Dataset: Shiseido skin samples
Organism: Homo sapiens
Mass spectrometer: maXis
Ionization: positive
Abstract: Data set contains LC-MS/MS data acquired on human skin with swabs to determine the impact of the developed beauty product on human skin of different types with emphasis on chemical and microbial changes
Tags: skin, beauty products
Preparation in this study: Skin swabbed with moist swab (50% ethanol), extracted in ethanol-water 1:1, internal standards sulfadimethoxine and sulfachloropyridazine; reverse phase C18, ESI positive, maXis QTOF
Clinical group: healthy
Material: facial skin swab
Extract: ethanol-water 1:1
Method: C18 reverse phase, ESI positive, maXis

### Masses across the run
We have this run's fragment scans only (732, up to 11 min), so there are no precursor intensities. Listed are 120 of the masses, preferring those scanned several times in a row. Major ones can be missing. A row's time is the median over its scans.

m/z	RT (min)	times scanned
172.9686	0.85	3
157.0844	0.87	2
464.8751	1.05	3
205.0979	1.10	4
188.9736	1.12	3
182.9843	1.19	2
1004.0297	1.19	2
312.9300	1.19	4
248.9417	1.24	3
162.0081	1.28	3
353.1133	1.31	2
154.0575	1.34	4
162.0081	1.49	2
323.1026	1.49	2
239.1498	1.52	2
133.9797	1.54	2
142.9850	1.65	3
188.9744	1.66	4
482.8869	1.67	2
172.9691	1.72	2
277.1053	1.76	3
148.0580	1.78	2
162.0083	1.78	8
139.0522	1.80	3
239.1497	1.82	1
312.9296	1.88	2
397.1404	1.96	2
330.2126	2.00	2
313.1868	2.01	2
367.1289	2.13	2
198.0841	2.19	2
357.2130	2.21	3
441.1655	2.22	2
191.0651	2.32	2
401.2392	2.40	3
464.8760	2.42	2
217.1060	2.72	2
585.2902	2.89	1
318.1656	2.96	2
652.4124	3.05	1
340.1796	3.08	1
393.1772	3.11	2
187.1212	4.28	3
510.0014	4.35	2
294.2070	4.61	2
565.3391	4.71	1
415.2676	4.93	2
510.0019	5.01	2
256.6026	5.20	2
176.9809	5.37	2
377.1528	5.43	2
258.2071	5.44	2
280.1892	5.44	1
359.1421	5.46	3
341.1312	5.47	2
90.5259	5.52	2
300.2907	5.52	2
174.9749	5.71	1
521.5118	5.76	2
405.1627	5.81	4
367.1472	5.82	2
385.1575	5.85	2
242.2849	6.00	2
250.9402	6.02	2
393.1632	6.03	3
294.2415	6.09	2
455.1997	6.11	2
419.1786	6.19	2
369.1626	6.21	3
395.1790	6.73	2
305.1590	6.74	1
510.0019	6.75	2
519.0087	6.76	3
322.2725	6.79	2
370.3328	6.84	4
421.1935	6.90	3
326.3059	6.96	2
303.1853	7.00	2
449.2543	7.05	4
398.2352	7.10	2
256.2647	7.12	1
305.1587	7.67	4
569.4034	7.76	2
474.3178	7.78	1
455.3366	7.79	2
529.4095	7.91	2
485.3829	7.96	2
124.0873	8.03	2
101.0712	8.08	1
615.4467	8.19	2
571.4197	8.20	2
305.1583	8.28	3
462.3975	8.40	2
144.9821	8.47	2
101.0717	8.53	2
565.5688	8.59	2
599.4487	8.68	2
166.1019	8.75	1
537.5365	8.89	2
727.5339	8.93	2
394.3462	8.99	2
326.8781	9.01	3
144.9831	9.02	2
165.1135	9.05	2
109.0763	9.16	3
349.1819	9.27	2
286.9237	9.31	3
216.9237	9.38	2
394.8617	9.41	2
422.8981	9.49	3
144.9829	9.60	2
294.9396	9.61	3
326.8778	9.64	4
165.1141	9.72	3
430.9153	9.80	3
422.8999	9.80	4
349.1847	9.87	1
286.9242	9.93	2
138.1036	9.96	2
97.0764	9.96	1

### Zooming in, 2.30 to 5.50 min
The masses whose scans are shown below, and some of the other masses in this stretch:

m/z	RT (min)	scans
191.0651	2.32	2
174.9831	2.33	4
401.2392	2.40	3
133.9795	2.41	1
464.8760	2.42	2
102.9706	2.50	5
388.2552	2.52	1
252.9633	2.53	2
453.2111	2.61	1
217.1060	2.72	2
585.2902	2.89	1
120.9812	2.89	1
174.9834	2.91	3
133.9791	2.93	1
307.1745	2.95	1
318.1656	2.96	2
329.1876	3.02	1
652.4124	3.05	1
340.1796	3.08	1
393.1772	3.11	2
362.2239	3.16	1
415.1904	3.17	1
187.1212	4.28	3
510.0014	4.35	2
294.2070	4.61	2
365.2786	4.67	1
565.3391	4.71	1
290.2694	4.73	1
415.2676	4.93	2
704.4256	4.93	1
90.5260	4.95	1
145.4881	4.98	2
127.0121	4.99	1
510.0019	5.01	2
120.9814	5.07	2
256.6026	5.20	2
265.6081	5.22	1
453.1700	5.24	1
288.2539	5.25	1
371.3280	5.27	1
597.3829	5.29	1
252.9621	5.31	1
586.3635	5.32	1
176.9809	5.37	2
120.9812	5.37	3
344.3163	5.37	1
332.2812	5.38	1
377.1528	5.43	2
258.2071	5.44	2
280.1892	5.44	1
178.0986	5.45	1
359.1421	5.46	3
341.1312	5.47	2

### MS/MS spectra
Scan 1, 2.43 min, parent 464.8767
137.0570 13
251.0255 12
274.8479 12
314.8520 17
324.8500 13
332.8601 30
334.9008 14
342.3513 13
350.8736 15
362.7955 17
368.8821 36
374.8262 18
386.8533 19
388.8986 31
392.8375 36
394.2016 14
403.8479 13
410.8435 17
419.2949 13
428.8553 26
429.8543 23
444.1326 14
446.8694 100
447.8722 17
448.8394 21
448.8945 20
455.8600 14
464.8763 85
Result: Mass differences fit H2O to 446.8694, 2 H2O to 428.8553, 3 H2O to 410.8435.

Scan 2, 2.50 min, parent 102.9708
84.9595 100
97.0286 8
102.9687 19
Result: Reads as inorganic or metal-containing ion. A better scan would help confirm this. (p = 0.78)

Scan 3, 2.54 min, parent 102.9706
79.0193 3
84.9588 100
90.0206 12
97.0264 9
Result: Reads as inorganic or metal-containing ion. A better scan would help confirm this. (p = 0.78)

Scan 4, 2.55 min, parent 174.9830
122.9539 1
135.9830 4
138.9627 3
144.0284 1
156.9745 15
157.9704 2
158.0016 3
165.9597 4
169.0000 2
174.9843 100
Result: Reads as inorganic or metal-containing ion. A better scan would help confirm this. (p = 0.73)

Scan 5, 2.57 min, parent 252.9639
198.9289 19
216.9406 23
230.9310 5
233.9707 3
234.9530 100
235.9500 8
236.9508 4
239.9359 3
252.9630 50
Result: Reads as inorganic or metal-containing ion. (p = 0.80)

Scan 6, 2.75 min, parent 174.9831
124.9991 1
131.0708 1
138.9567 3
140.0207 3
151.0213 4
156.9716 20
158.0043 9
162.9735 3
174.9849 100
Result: Reads as inorganic or metal-containing ion. A better scan would help confirm this. (p = 0.74)

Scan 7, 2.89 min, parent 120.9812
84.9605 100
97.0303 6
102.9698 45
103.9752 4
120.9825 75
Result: Reads as inorganic or metal-containing ion. A better scan would help confirm this. (p = 0.78)

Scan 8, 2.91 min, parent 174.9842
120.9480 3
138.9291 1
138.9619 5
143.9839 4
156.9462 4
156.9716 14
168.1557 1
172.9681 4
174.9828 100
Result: Reads as inorganic or metal-containing ion. (p = 0.80)

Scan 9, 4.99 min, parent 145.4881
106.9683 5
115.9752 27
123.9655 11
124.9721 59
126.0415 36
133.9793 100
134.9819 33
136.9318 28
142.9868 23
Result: Reads as inorganic or metal-containing ion. (p = 0.80)

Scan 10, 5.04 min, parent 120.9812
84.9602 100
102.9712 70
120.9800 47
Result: Reads as inorganic or metal-containing ion. A better scan would help confirm this. (p = 0.65)

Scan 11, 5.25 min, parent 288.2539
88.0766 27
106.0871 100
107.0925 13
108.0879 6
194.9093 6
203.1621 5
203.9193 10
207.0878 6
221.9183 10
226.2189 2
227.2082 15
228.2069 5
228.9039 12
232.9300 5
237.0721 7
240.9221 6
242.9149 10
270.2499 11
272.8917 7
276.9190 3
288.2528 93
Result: Tentatively Lauryl diethanolamide, CCCCCCCCCCCC(=O)N(CCO)CCO or a related isomer (C16H33NO3, [M+H]+). (p = 0.60).
Chance of each structure for C16H33NO3 [M+H]+:
- Lauryl diethanolamide, CCCCCCCCCCCC(=O)N(CCO)CCO: 0.39
- none of these: 0.61
Peak formulas, by exact mass:
- 288.2528 C16H34NO3+ precursor
- 203.1621 C11H23O3+ loss of C5H11N
- 106.0871 C4H12NO2+ loss of C12H22O
- 88.0766 C4H10NO+

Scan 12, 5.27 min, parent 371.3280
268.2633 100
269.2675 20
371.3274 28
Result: Tentative composition C21H43N2O3+. (p = 0.77).
Peak formulas, by exact mass:
- 371.3274 C21H43N2O3+ precursor
- 268.2633 C17H34NO+ loss of C4H9NO2

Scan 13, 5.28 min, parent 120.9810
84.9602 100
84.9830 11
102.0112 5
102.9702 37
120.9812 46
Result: Reads as inorganic or metal-containing ion. A better scan would help confirm this. (p = 0.73)

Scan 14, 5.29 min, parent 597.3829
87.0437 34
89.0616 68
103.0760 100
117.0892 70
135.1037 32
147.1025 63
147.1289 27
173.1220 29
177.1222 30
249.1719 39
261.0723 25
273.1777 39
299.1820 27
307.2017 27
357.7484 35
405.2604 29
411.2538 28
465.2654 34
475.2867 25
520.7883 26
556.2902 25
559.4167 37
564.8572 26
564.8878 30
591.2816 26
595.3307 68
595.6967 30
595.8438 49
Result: No annotation.

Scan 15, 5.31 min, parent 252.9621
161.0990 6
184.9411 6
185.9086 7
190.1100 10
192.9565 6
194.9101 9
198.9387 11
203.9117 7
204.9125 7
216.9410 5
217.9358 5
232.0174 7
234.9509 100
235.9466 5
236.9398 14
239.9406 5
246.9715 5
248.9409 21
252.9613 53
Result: Reads as inorganic or metal-containing ion. (p = 0.80)

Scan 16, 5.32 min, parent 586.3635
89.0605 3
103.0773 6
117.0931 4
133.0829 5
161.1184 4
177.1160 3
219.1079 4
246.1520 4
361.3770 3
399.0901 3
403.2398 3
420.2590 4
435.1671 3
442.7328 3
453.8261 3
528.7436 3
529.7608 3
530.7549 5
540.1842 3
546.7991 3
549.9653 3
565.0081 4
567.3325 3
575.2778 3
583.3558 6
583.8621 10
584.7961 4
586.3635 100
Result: No confident match or formula.

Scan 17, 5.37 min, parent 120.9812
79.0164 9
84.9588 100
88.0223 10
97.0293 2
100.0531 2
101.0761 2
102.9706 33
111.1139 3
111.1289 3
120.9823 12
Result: Reads as inorganic or metal-containing ion. A better scan would help confirm this. (p = 0.69)

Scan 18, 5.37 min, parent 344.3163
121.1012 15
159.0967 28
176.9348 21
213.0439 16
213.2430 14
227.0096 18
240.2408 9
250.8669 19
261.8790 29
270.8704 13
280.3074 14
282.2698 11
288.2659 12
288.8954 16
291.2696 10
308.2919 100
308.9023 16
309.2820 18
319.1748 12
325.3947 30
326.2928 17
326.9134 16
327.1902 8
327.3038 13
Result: Tentative composition C20H42NO3+. Much of the strong signal is not assigned to this ion.

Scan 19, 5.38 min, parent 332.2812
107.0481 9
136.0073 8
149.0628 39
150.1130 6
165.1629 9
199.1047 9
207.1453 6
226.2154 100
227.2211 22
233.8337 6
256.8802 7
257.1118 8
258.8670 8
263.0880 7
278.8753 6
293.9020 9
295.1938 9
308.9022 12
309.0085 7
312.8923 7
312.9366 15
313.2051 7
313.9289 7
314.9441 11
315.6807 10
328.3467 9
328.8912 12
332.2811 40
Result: Ion formula C18H38NO4+; adduct and structure open. A better scan would help confirm this.

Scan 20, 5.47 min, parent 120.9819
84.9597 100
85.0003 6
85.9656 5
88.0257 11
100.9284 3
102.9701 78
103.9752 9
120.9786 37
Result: Reads as inorganic or metal-containing ion. A better scan would help confirm this. (p = 0.74)

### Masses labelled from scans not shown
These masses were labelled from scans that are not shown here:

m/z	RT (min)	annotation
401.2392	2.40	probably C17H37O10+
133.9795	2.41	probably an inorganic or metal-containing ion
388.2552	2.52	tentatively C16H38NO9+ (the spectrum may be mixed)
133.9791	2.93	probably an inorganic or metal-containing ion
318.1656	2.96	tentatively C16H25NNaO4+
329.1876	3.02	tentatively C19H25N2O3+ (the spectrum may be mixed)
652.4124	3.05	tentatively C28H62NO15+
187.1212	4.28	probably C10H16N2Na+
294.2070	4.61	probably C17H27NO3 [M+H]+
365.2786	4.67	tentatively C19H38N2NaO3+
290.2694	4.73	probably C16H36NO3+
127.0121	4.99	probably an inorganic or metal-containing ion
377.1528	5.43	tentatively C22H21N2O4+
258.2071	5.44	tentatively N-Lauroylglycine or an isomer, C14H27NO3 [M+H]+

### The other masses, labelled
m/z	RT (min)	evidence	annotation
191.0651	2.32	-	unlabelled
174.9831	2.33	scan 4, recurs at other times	probably an inorganic or metal-containing ion (perhaps background, or a peak's tail)
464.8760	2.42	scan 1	unlabelled
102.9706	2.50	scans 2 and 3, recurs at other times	probably an inorganic or metal-containing ion (perhaps background, or a peak's tail)
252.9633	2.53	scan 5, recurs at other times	probably an inorganic or metal-containing ion (perhaps background, or a peak's tail)
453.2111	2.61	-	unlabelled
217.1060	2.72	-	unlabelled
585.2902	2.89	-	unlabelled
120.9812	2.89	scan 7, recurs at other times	probably an inorganic or metal-containing ion (perhaps background, or a peak's tail)
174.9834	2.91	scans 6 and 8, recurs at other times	probably an inorganic or metal-containing ion (perhaps background, or a peak's tail)
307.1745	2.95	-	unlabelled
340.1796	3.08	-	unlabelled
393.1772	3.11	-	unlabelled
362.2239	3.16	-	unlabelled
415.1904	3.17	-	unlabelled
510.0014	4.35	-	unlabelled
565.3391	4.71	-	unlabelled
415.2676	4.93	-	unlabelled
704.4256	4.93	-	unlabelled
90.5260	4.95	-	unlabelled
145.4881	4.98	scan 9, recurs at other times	probably an inorganic or metal-containing ion (perhaps background, or a peak's tail)
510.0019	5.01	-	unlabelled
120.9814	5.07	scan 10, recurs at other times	probably an inorganic or metal-containing ion (perhaps background, or a peak's tail)
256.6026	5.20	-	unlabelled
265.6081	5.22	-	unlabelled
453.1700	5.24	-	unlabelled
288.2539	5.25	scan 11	tentatively Lauryl diethanolamide or an isomer, C16H33NO3 [M+H]+, usually a lab contaminant
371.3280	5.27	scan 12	tentatively C21H43N2O3+
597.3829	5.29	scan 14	unlabelled
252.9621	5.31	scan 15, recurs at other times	probably an inorganic or metal-containing ion (perhaps background, or a peak's tail)
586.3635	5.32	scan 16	unlabelled
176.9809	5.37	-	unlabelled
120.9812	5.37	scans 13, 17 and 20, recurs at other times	probably an inorganic or metal-containing ion (perhaps background, or a peak's tail)
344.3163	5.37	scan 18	tentatively C20H42NO3+ (the spectrum may be mixed)
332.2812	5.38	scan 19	probably C18H38NO4+
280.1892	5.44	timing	probably [M+Na]+ of the molecule that gives 258.2071 (tentatively N-Lauroylglycine or an isomer)
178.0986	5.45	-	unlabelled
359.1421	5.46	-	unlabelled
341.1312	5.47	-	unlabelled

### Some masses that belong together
- At 5.44 min, 2 masses probably come from one molecule, tentatively N-Lauroylglycine or an isomer (C14H27NO3): 258.2071 [M+H]+ and 280.1892 [M+Na]+.